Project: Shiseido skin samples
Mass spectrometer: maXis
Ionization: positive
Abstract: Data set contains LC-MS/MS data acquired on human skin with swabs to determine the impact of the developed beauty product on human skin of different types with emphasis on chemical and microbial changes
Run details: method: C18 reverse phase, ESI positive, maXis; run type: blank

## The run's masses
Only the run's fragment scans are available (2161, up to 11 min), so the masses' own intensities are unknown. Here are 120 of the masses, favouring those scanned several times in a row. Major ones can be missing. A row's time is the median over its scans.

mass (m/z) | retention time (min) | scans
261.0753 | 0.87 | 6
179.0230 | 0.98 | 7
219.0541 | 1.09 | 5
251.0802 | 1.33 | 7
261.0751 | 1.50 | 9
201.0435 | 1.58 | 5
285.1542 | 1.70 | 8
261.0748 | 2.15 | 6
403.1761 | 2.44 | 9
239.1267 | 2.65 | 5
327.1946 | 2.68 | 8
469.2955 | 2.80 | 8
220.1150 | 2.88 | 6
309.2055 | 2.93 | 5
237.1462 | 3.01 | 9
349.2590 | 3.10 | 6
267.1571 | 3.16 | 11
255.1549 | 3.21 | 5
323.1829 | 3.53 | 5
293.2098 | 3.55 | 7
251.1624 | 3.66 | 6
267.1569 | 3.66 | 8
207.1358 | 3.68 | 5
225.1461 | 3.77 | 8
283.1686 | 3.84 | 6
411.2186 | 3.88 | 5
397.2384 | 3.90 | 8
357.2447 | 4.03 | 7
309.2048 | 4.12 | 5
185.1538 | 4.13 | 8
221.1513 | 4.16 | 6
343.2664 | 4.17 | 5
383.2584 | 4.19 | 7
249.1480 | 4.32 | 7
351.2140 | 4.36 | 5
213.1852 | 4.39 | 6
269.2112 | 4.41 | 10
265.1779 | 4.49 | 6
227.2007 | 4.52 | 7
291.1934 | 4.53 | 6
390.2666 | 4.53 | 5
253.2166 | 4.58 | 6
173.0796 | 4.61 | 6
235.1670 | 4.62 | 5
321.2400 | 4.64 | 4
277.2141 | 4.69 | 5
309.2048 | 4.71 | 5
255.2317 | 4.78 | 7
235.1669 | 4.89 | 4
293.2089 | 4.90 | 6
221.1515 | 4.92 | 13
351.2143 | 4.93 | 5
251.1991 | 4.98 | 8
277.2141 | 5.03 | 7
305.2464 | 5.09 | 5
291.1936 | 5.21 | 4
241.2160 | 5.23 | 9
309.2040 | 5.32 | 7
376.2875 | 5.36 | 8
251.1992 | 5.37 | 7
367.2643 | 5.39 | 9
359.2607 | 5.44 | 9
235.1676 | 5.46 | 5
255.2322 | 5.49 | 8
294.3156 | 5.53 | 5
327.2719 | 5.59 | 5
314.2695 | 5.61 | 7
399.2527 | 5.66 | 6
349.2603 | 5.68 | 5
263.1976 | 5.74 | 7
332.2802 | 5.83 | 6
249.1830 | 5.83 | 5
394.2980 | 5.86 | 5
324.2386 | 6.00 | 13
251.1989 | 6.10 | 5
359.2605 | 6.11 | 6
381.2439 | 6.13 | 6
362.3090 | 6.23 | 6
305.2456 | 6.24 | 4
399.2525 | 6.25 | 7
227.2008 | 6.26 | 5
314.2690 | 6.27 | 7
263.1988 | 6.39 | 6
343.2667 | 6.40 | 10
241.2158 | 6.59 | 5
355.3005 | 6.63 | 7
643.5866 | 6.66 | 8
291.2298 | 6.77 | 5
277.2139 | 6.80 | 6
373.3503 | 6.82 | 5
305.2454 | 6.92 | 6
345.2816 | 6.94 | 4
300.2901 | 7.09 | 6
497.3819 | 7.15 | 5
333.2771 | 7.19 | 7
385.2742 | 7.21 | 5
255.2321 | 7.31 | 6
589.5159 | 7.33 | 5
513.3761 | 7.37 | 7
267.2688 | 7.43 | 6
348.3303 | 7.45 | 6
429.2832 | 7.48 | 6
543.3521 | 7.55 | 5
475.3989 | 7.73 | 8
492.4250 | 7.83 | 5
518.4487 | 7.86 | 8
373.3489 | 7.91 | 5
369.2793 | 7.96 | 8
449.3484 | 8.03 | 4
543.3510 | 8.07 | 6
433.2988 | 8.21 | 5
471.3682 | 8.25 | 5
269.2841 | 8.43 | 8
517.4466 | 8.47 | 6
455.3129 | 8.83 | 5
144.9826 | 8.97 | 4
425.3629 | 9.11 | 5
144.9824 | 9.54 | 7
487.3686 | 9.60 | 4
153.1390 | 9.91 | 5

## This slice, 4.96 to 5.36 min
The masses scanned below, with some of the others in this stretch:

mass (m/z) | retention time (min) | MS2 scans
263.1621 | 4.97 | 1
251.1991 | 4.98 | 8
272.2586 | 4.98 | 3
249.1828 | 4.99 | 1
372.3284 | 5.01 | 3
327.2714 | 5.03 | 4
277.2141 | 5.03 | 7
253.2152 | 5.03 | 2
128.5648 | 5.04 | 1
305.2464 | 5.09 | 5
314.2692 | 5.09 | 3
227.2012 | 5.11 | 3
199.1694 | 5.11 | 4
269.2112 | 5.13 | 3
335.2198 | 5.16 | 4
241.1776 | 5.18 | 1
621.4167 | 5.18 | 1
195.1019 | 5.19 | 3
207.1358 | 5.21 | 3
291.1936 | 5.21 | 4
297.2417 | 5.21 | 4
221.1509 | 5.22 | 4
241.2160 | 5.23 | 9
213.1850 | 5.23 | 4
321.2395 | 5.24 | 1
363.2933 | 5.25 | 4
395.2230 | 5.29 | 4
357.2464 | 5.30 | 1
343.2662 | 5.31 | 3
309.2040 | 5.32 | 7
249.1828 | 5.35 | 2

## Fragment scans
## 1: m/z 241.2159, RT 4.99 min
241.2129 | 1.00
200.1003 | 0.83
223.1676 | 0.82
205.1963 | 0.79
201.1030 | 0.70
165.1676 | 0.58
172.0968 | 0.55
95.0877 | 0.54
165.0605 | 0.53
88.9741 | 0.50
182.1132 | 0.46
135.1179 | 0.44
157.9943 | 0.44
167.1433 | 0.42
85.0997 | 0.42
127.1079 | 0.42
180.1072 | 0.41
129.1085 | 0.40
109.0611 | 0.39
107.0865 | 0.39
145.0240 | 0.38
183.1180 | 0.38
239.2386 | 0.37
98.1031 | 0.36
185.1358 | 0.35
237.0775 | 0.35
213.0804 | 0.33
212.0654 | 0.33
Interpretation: Neutral losses: 2 H2O to 205.1963. Low-mass fragments fit 85.0997 C6H13+.

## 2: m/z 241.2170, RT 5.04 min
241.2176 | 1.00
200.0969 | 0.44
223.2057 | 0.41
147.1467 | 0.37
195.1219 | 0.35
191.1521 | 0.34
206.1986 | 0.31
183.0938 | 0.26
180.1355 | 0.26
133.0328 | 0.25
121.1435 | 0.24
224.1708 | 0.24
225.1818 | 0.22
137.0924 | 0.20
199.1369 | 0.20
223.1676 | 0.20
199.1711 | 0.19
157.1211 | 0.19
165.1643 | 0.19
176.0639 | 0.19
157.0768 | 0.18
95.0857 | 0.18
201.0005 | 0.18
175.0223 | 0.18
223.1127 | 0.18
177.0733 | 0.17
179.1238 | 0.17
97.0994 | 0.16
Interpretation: Best ion formula, uncertain: C15H29O2+. Some main peaks are unassigned, so the spectrum may be mixed.

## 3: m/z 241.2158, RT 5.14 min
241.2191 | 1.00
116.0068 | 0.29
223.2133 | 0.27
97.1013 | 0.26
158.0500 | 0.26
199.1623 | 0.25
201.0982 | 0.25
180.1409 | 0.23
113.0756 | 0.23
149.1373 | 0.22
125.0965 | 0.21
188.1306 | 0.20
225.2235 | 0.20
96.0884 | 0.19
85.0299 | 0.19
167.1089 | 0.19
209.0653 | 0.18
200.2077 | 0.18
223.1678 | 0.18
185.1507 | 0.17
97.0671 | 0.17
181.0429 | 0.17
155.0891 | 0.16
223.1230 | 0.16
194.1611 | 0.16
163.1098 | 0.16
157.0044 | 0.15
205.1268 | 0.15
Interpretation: Best ion formula, uncertain: C15H29O2+. This scan alone may not settle the call. Some main peaks are unassigned, so the spectrum may be mixed.

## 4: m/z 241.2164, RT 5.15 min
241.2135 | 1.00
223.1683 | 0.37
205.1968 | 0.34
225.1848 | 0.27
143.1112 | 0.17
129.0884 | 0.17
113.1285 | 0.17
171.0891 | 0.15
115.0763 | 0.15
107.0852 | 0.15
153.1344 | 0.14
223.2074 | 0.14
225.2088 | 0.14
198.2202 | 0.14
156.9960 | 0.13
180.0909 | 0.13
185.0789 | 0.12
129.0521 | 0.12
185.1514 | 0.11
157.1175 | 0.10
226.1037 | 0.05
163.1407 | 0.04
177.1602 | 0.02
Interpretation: Best ion formula, uncertain: C15H29O2+.

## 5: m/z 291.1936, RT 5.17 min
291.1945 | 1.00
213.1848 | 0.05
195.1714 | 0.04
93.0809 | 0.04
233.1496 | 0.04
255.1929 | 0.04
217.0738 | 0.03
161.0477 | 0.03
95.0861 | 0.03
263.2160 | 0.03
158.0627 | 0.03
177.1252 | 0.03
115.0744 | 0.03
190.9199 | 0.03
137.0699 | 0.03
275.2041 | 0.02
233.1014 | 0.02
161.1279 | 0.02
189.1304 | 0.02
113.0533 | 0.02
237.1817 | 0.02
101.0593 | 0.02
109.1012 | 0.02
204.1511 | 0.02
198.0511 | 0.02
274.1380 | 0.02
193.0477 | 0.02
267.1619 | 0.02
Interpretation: Best ion formula, uncertain: C16H28NaO3+. This ion alone may not settle the call.

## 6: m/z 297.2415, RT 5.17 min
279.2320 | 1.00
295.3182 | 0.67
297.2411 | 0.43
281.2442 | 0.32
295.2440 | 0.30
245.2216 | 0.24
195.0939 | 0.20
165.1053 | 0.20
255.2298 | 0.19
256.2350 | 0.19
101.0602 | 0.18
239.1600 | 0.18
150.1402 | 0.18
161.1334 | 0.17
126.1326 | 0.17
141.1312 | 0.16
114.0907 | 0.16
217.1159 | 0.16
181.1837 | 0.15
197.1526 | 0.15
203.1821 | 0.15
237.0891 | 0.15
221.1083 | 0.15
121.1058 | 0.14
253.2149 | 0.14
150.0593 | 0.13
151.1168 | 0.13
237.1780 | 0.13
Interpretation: Best ion formula, uncertain: C18H33O3+. This scan alone may not settle the call. Some main peaks are unassigned, so the spectrum may be mixed.

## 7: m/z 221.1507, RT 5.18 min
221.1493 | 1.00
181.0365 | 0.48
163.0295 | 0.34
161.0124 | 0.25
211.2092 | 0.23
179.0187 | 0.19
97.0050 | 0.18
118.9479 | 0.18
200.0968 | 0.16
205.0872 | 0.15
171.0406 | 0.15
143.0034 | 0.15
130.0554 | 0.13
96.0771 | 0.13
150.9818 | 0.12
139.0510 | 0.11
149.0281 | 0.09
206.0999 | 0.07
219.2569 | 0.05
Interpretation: Composition C12H22NaO2+; not identified further. This ion alone may not settle the call. Some main peaks are unassigned, so the spectrum may be mixed.

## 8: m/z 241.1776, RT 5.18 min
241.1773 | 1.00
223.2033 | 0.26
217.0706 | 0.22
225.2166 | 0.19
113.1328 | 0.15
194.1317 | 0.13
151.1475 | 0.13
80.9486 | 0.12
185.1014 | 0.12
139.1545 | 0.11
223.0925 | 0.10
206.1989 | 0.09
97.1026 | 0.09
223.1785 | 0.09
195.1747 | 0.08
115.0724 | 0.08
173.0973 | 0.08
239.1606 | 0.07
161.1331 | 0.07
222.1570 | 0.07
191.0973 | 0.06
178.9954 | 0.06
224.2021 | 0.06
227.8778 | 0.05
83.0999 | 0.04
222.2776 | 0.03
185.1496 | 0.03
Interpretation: Low-mass fragments fit 113.1328 C8H17+, 97.1026 C7H13+.

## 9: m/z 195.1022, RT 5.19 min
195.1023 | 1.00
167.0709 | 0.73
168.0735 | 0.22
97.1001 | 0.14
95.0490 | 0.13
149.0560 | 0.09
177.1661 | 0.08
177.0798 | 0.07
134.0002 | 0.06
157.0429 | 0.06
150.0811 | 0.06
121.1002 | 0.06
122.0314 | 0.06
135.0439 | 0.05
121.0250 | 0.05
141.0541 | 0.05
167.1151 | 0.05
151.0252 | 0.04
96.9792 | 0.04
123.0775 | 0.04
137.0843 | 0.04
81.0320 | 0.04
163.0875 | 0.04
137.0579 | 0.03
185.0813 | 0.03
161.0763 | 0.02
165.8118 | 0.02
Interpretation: Ion C11H15O3+, likely [M+H]+ of C11H14O3; structure open.
Peaks: 81.0320: C5H5O+; 95.0490: C6H7O+; 97.1001: C7H13+ (loss of C4H2O3); 121.1002: C9H13+ (loss of C2H2O3); 135.0439: C8H7O2+ (loss of C3H8O); 141.0541: C7H9O3+ (loss of C4H6); 167.0709: C9H11O3+ (loss of C2H4); 195.1023: C11H15O3+ (precursor)
Ranked candidates for C11H14O3 [M+H]+: 32% Butyl paraben, CCCCOC(=O)c1ccc(O)cc1; 68% not listed

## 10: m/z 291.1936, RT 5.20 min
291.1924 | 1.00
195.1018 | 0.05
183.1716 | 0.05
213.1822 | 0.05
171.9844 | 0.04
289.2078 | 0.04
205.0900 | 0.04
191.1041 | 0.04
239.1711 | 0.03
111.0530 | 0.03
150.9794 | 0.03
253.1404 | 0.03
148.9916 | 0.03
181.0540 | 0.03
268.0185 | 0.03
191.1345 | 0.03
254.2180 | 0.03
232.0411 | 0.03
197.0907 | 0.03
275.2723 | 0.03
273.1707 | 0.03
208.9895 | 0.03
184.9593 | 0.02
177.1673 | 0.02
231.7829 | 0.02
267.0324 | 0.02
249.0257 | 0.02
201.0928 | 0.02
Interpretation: Best ion formula, uncertain: C16H28NaO3+. This ion alone may not settle the call.

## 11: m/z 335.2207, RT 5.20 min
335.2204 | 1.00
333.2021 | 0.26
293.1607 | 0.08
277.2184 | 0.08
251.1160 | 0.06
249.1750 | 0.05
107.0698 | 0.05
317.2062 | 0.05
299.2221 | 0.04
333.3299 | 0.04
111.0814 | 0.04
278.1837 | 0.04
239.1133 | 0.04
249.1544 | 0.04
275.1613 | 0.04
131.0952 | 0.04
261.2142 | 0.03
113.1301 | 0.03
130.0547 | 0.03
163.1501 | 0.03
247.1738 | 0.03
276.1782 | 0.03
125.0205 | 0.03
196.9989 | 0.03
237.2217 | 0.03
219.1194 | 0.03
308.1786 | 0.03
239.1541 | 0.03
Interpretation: Low-mass fragments fit 163.1501 C12H19+, 107.0698 C4H11O3+.

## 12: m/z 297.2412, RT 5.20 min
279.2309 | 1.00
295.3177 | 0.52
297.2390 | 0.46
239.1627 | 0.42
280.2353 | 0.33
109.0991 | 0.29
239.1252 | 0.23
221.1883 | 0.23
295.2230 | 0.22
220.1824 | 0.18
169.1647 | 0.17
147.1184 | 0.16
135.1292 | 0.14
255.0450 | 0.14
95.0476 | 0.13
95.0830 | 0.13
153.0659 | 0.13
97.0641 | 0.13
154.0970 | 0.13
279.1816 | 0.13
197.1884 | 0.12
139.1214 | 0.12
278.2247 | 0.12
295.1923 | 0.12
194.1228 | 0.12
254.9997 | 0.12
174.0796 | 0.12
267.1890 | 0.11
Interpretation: Tentatively the lipid FA 18:2;O (C18H32O3, [M+H]+).

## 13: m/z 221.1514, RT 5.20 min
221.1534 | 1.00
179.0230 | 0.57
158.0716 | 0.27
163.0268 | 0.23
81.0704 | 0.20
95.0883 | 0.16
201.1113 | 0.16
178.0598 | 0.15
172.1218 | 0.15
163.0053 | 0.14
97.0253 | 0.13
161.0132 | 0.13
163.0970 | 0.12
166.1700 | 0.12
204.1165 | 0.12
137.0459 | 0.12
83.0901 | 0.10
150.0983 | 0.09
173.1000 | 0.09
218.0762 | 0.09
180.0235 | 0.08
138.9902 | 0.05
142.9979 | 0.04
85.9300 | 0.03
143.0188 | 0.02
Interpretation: Composition C12H22NaO2+; not identified further. This ion alone may not settle the call.

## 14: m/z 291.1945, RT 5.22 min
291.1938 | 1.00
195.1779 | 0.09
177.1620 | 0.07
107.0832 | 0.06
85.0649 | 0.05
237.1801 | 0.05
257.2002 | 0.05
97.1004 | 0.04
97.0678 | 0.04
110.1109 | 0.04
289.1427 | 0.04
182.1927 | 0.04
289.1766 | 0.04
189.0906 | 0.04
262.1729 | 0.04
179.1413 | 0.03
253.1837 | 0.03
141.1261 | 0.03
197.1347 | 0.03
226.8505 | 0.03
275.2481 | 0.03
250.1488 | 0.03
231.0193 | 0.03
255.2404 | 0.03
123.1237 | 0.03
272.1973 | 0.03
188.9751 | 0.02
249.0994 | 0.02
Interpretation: Best ion formula, uncertain: C16H28NaO3+. This ion alone may not settle the call.

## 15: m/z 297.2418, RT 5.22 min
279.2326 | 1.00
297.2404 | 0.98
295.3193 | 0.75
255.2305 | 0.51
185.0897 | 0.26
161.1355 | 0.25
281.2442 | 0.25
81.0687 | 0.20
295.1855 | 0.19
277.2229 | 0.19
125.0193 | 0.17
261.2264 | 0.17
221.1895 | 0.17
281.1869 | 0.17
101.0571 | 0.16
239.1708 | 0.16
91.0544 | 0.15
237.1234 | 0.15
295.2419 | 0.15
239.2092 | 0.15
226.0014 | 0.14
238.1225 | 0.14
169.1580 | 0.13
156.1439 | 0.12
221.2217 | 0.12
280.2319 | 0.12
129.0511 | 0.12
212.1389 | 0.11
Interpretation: Tentatively the lipid FA 18:2;O (C18H32O3, [M+H]+).

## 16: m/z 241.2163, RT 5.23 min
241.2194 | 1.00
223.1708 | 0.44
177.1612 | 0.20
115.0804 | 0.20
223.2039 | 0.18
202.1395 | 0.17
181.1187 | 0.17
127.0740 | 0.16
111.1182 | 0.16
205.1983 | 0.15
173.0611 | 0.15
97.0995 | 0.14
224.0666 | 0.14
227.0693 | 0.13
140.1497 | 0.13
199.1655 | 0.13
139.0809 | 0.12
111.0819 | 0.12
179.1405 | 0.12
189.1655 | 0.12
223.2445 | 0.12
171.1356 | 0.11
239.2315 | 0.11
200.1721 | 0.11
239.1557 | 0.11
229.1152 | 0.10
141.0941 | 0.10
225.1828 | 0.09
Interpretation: Best ion formula, uncertain: C15H29O2+. Some main peaks are unassigned, so the spectrum may be mixed.

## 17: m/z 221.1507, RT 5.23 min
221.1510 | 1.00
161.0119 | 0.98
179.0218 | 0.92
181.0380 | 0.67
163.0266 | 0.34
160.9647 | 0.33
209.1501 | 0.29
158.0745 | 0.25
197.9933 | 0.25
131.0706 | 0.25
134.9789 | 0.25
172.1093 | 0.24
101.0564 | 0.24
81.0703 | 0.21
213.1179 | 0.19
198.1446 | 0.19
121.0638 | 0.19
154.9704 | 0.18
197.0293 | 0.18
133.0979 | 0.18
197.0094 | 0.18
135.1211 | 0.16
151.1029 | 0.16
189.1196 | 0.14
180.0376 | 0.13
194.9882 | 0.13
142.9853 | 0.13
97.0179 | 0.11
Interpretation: Composition C12H22NaO2+; not identified further. This ion alone may not settle the call. Some main peaks are unassigned, so the spectrum may be mixed.

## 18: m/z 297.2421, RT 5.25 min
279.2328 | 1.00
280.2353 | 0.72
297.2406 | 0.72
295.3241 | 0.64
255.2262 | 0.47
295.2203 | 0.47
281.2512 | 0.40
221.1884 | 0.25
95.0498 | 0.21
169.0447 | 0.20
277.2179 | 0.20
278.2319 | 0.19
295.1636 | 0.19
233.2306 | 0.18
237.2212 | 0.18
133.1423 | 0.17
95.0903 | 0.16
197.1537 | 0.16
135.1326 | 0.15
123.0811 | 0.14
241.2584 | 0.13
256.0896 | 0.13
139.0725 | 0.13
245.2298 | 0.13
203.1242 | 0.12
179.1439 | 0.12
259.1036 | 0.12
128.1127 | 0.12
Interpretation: Best ion formula, uncertain: C18H33O3+. Some main peaks are unassigned, so the spectrum may be mixed.

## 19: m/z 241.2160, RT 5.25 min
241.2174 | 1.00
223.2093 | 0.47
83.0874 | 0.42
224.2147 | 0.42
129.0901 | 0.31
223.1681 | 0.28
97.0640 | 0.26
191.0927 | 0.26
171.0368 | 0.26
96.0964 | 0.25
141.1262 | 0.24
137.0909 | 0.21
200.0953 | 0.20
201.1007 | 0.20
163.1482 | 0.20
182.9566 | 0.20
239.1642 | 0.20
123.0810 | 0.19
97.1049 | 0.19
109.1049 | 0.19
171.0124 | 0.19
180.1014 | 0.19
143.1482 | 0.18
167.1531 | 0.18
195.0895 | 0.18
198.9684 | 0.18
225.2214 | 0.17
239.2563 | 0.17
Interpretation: Best ion formula, uncertain: C15H29O2+.

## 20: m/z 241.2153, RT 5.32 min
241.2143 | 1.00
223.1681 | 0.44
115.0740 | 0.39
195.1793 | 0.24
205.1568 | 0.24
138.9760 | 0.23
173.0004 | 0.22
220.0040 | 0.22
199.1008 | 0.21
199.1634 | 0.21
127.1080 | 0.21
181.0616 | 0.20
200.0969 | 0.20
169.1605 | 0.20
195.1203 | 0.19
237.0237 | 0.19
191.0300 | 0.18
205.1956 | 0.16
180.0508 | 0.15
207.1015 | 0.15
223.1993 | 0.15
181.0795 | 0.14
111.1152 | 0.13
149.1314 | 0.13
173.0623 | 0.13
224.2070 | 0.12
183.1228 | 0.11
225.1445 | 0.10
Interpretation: Best ion formula, uncertain: C15H29O2+. This scan alone may not settle the call. Some main peaks are unassigned, so the spectrum may be mixed.

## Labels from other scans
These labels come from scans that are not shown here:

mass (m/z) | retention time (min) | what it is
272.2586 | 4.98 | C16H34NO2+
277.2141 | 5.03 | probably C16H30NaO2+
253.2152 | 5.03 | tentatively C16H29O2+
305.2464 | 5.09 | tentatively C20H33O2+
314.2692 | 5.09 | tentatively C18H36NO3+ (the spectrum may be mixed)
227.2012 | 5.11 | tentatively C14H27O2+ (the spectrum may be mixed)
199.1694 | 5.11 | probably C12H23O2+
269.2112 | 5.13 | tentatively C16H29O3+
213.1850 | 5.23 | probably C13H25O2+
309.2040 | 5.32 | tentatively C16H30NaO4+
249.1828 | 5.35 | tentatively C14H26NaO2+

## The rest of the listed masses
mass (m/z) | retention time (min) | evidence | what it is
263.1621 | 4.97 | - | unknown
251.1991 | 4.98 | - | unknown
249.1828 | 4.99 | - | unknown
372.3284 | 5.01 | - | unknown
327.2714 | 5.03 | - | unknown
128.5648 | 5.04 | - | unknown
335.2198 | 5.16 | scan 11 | unknown
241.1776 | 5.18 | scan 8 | unknown
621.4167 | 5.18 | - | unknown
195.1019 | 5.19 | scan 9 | probably C11H14O3 [M+H]+
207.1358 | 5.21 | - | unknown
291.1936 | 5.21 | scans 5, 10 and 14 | tentatively C16H28NaO3+
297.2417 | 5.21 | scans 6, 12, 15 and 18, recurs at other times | tentatively FA 18:2;O, C18H32O3 [M+H]+ (perhaps background, or a peak's tail)
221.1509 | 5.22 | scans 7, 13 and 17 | probably C12H22NaO2+ (the spectrum may be mixed)
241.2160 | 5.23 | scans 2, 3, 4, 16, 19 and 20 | tentatively C15H29O2+ (the spectrum may be mixed)
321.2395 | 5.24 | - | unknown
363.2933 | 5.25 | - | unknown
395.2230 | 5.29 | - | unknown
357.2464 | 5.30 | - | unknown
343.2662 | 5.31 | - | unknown